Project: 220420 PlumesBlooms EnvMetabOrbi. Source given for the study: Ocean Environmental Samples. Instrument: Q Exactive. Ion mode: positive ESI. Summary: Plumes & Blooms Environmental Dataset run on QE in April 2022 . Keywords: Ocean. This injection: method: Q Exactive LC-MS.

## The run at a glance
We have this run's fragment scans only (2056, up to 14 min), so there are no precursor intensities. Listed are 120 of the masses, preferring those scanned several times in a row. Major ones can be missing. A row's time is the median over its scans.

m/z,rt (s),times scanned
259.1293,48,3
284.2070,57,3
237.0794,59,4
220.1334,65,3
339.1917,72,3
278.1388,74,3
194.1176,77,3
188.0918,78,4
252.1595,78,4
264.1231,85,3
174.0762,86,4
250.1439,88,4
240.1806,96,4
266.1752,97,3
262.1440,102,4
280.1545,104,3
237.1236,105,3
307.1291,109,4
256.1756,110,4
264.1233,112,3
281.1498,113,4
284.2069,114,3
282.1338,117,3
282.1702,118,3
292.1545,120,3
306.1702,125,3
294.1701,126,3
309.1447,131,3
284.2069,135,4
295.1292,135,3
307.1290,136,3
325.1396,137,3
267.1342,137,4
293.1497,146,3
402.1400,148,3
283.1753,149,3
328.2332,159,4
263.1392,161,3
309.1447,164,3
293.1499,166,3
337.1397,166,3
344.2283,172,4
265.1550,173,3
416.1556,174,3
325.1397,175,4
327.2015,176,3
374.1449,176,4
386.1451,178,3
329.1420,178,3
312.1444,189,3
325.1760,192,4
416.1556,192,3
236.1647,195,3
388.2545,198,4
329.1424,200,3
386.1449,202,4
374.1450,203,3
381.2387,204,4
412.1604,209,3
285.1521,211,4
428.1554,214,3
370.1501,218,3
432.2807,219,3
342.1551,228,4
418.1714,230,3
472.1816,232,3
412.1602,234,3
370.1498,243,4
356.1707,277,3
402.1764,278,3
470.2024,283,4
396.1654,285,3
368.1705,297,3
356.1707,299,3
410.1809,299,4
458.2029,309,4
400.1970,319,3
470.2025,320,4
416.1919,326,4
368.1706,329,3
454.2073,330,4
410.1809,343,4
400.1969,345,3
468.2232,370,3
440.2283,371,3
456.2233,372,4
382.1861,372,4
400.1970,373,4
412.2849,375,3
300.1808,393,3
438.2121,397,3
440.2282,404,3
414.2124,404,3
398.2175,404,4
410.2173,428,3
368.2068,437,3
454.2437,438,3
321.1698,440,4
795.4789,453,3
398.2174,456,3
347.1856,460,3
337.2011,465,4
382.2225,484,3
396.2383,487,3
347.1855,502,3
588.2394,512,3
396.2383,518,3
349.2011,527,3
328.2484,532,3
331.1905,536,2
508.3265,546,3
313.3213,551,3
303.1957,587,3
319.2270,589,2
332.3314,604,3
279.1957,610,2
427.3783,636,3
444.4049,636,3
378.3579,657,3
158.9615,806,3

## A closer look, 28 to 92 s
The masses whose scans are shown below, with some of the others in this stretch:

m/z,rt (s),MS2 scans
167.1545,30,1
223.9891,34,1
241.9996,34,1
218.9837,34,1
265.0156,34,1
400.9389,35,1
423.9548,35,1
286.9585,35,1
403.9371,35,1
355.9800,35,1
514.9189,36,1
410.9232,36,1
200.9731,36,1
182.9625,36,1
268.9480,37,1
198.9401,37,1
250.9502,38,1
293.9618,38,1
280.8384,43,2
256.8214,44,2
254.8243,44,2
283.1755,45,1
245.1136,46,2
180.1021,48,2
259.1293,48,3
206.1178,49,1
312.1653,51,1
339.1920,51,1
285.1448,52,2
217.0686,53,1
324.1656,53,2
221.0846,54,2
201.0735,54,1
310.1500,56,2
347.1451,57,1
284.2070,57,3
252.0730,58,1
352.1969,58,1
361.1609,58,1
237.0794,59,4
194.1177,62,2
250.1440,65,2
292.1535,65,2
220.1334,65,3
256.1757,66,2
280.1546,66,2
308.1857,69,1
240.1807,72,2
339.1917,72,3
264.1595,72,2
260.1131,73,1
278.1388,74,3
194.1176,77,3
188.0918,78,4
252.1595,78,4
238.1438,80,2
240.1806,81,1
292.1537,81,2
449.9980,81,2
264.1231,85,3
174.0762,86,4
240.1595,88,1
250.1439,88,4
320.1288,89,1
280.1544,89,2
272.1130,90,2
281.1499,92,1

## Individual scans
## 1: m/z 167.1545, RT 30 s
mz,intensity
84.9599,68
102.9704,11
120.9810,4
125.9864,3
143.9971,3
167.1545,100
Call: Tentative composition C10H19N2+. This spectrum alone may not be enough to confirm it.

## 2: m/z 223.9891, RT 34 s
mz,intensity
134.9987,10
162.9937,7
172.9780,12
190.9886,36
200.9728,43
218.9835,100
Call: Reads as metal adduct ion. Confidence 0.58.

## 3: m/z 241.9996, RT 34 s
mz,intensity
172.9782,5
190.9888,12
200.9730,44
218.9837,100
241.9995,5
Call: Reads as inorganic or metal-containing ion. Confidence 0.80.

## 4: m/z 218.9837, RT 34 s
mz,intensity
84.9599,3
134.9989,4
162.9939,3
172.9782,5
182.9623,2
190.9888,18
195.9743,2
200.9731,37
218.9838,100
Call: Reads as inorganic or metal-containing ion. This scan alone may not settle the call. Confidence 0.78.

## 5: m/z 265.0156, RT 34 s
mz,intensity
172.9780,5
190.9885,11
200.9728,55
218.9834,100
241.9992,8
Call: Reads as metal adduct ion. Confidence 0.66.

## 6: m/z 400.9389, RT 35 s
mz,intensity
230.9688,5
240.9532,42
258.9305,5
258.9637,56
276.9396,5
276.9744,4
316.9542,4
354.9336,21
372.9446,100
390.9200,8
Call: Reads as inorganic or metal-containing ion. Confidence 0.80.

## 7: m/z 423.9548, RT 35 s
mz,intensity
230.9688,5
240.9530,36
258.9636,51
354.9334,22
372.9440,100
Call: Reads as inorganic or metal-containing ion. Confidence 0.80.

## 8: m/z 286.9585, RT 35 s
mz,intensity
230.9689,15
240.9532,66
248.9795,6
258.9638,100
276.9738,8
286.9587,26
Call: Reads as inorganic or metal-containing ion. Confidence 0.80.

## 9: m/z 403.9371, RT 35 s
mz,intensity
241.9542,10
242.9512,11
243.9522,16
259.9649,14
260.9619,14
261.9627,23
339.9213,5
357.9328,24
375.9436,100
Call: Reads as inorganic or metal-containing ion. Confidence 0.80.

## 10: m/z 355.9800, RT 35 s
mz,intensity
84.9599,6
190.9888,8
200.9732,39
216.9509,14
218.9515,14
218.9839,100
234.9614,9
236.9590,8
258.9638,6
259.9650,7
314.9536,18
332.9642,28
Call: Reads as inorganic or metal-containing ion. Confidence 0.80.

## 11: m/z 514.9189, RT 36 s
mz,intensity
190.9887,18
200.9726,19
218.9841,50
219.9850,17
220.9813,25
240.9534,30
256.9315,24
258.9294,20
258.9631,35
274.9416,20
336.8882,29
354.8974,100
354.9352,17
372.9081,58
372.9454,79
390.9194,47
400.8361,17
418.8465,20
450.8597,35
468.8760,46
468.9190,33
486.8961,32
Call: Reads as inorganic or metal-containing ion. Confidence 0.80.

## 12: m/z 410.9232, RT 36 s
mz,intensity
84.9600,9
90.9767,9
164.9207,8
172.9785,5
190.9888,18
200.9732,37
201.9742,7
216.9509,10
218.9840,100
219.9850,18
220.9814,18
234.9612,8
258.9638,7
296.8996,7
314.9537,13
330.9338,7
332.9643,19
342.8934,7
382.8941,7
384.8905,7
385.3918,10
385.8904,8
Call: Reads as inorganic or metal-containing ion. Confidence 0.80.

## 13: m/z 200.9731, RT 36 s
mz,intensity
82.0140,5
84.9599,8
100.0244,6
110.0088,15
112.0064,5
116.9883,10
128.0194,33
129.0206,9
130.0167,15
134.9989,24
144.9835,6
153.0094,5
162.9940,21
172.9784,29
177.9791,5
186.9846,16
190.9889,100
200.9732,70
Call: Reads as calcium adduct ion (CaC8H3NO3+). This scan alone may not settle the call. Confidence 0.91.

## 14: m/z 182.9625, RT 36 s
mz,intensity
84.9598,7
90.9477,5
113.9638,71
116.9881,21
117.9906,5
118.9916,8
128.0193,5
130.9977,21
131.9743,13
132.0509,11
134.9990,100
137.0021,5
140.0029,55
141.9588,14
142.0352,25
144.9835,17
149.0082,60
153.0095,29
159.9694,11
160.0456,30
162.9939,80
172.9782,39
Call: Reads as inorganic or metal-containing ion. This scan alone may not settle the call. Confidence 0.78.

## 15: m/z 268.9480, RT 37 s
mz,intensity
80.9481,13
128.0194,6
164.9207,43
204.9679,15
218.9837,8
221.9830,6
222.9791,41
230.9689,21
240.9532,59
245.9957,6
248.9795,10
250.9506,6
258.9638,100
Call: Reads as inorganic or metal-containing ion. Confidence 0.80.

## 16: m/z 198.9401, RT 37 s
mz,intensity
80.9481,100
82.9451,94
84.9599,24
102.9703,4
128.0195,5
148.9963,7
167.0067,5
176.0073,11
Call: Reads as inorganic or metal-containing ion. Confidence 0.80.

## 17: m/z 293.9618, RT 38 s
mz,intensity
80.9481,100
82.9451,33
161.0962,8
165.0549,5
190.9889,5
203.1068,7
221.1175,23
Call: Reads as inorganic or metal-containing ion. This scan alone may not settle the call. Confidence 0.78.

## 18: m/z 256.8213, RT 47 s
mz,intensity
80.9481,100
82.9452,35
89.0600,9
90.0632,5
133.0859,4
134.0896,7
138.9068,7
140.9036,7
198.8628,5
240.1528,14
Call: Reads as inorganic or metal-containing ion. Confidence 0.80.

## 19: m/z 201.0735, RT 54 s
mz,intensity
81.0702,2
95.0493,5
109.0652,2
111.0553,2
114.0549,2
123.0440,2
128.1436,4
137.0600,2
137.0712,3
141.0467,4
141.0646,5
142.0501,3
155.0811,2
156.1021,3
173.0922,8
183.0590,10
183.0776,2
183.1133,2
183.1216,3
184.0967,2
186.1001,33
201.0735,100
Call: Tentative composition C7H14NaO5+. This scan alone may not settle the call.

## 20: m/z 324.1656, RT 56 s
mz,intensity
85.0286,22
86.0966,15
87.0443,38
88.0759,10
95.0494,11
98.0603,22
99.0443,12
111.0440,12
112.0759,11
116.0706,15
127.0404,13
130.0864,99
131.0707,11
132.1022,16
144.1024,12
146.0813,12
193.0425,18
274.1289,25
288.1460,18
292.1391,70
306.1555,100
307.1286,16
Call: Likely formula C13H25NO8 ([M+H]+, ion C13H26NO8+). Confidence 0.89.
Peak formulas, by exact mass:
  85.0286 C4H5O2+
  86.0966 C5H12N+
  87.0443 C4H7O2+
  88.0759 C4H10NO+
  95.0494 C6H7O+
  98.0603 C5H8NO+
  99.0443 C5H7O2+
  111.0440 C6H7O2+
  112.0759 C6H10NO+
  116.0706 C5H10NO2+
  130.0864 C6H12NO2+
  131.0707 C6H11O3+
  132.1022 C6H14NO2+
  144.1024 C7H14NO2+
  146.0813 C6H12NO3+
  274.1289 C12H20NO6+
  292.1391 C12H22NO7+
  306.1555 C13H24NO7+

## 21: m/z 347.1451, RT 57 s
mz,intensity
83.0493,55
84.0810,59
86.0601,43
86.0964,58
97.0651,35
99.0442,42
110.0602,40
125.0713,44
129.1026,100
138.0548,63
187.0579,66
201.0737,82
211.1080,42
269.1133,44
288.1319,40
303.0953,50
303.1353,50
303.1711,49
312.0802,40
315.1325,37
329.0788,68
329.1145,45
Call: Tentative composition C14H23N2O8+. Another ion of the same compound would help confirm this. Confidence 0.73.
Peak formulas, by exact mass:
  83.0493 C5H7O+
  84.0810 C5H10N+
  86.0601 C4H8NO+
  86.0964 C5H12N+
  97.0651 C6H9O+
  99.0442 C5H7O2+
  110.0602 C6H8NO+
  125.0713 C6H9N2O+
  129.1026 C6H13N2O+
  138.0548 C7H8NO2+
  211.1080 C10H15N2O3+
  269.1133 C12H17N2O5+
  288.1319 C12H20N2O6+•
  303.0953 C12H17NO8+•

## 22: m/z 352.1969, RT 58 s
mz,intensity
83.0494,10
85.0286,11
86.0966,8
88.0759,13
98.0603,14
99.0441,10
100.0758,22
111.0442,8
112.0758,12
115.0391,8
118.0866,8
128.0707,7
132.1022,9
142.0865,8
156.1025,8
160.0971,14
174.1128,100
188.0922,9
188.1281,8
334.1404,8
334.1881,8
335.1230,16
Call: Composition C15H30NO8+; not identified further. Confidence 1.00.
Peak formulas, by exact mass:
  83.0494 C5H7O+
  85.0286 C4H5O2+
  86.0966 C5H12N+
  88.0759 C4H10NO+
  98.0603 C5H8NO+
  99.0441 C5H7O2+
  100.0758 C5H10NO+
  111.0442 C6H7O2+
  112.0758 C6H10NO+
  115.0391 C5H7O3+
  118.0866 C5H12NO2+
  128.0707 C6H10NO2+
  132.1022 C6H14NO2+
  142.0865 C7H12NO2+
  156.1025 C8H14NO2+
  160.0971 C7H14NO3+
  174.1128 C8H16NO3+
  188.0922 C8H14NO4+
  188.1281 C9H18NO3+

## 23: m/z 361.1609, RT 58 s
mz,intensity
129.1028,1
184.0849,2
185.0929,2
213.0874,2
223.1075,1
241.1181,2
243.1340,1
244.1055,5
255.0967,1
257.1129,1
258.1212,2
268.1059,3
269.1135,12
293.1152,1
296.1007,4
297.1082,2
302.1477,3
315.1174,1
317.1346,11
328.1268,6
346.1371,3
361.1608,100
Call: Likely formula C15H24N2O8 ([M+H]+, ion C15H25N2O8+). Confidence 0.99.
Chance of each structure for C15H24N2O8 [M+H]+:
  COC1=C(NC(C(=O)O)C(C)O)CC(O)(CO)CC1=NC=C(O)CO (in silico): 0.06
  COC1=C(NCC(C)=O)CC(O)(CO)C(O)C1=NC(C(=O)O)C(C)O: 0.04
  something else: 0.90
Peak formulas, by exact mass:
  129.1028 C6H13N2O+
  184.0849 C8H12N2O3+•
  185.0929 C8H13N2O3+
  213.0874 C9H13N2O4+
  223.1075 C11H15N2O3+
  241.1181 C11H17N2O4+
  243.1340 C11H19N2O4+
  244.1055 C10H16N2O5+•
  257.1129 C11H17N2O5+
  258.1212 C11H18N2O5+•
  268.1059 C12H16N2O5+•
  269.1135 C12H17N2O5+
  296.1007 C13H16N2O6+•
  297.1082 C13H17N2O6+
  302.1477 C13H22N2O6+•
  317.1346 C13H21N2O7+
  328.1268 C14H20N2O7+•
  346.1371 C14H22N2O8+•
  361.1608 C15H25N2O8+ (precursor)

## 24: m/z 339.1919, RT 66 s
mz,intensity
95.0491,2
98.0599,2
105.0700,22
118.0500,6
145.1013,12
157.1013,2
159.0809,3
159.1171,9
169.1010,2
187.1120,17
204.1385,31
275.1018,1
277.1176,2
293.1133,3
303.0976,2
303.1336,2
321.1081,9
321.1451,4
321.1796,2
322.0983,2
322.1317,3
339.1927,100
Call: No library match. Tentative formulas, best first: C17H27N2O5+ 0.81. If right, neutral C17H26N2O5, [M+H]+. Under C17H27N2O5+: assigned ions: 277.1176 C14H17N2O4+, 204.1385 C13H18NO+, 187.1120 C13H15O+, 169.1010 C13H13+, 159.1171 C12H15+, 159.0809 C11H11O+, 157.1013 C12H13+, 118.0500 C4H8NO3+, 105.0700 C8H9+, 98.0599 C5H8NO+, 95.0491 C6H7O+.

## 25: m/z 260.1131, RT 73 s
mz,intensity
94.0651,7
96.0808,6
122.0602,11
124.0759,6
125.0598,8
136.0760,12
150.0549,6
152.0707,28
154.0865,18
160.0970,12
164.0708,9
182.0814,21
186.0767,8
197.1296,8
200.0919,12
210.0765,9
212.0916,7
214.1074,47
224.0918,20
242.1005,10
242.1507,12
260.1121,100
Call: Likely formula C11H17NO6 ([M+H]+, ion C11H18NO6+). Confidence 0.94. Likely class: Carboxylic acids and derivatives.
Peak formulas, by exact mass:
  94.0651 C6H8N+
  96.0808 C6H10N+
  122.0602 C7H8NO+
  124.0759 C7H10NO+
  125.0598 C7H9O2+
  136.0760 C8H10NO+
  150.0549 C8H8NO2+
  152.0707 C8H10NO2+
  154.0865 C8H12NO2+
  160.0970 C7H14NO3+
  164.0708 C9H10NO2+
  182.0814 C9H12NO3+
  186.0767 C8H12NO4+
  200.0919 C9H14NO4+
  210.0765 C10H12NO4+
  212.0916 C10H14NO4+
  214.1074 C10H16NO4+
  224.0918 C11H14NO4+
  260.1121 C11H18NO6+ (precursor)

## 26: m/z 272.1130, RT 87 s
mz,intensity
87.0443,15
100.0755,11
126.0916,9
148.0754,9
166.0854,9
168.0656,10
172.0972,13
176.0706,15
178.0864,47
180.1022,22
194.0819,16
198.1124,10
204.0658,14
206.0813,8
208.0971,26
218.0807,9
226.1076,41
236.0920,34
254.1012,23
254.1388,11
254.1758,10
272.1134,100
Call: Likely formula C12H17NO6 ([M+H]+, ion C12H18NO6+). Confidence 0.88.
Peak formulas, by exact mass:
  87.0443 C4H7O2+
  100.0755 C5H10NO+
  126.0916 C7H12NO+
  148.0754 C9H10NO+
  168.0656 C8H10NO3+
  172.0972 C8H14NO3+
  176.0706 C10H10NO2+
  178.0864 C10H12NO2+
  180.1022 C10H14NO2+
  194.0819 C10H12NO3+
  198.1124 C10H16NO3+
  204.0658 C11H10NO3+
  206.0813 C11H12NO3+
  208.0971 C11H14NO3+
  218.0807 C12H12NO3+
  226.1076 C11H16NO4+
  236.0920 C12H14NO4+
  272.1134 C12H18NO6+ (precursor)

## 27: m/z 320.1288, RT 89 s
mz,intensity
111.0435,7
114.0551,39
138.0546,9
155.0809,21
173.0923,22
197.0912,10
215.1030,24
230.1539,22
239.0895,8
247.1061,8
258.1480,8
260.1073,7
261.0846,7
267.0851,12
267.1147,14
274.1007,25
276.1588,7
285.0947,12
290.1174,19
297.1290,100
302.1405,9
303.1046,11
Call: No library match. No confident formula. Mass differences fit CH2O to 290.1174. Fragments with one fitting formula: 173.0923 C7H13N2O3+, 114.0551 C5H8NO2+.

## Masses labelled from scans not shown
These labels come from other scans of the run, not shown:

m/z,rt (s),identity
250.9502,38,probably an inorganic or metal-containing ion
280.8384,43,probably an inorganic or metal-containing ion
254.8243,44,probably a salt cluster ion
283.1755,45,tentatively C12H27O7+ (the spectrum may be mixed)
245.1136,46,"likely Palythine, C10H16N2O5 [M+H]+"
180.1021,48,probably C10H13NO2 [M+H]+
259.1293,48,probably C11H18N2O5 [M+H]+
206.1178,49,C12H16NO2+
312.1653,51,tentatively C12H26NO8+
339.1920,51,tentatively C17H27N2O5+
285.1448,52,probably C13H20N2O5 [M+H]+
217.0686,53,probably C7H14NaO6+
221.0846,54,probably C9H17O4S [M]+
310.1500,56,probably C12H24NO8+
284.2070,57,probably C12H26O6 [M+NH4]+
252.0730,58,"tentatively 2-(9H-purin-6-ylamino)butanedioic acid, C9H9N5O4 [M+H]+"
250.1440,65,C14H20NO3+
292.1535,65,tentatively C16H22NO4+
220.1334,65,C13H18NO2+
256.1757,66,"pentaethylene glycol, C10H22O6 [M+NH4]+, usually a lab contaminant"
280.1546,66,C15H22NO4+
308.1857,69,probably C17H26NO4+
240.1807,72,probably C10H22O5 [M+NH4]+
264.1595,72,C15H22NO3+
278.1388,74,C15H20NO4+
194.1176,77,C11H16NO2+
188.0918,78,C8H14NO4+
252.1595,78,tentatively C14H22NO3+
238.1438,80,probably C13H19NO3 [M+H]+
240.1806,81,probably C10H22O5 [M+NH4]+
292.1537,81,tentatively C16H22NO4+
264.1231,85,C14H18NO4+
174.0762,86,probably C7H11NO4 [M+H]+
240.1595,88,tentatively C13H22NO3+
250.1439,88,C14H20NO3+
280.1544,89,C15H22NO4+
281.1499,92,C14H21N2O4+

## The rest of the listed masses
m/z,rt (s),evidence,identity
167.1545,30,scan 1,tentatively C10H19N2+
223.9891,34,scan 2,probably a metal adduct ion
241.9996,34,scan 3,probably an inorganic or metal-containing ion
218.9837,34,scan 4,probably an inorganic or metal-containing ion
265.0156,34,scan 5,probably a metal adduct ion
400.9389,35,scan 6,probably an inorganic or metal-containing ion
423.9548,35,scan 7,probably an inorganic or metal-containing ion
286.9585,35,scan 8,probably an inorganic or metal-containing ion
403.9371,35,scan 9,probably an inorganic or metal-containing ion
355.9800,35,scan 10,probably an inorganic or metal-containing ion
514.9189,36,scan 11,probably an inorganic or metal-containing ion
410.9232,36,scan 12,probably an inorganic or metal-containing ion
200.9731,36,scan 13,probably a calcium adduct ion
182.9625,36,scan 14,probably an inorganic or metal-containing ion
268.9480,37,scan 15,probably an inorganic or metal-containing ion
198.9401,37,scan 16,probably an inorganic or metal-containing ion
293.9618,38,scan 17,probably an inorganic or metal-containing ion
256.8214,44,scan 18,probably an inorganic or metal-containing ion
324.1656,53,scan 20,probably C13H25NO8 [M+H]+
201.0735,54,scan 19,tentatively C7H14NaO5+
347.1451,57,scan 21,tentatively C14H23N2O8+
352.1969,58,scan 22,C15H30NO8+
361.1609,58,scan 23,probably C15H24N2O8 [M+H]+
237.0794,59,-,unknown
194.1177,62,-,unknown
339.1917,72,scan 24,unknown
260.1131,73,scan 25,probably C11H17NO6 [M+H]+
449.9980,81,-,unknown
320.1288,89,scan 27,unknown
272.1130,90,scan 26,probably C12H17NO6 [M+H]+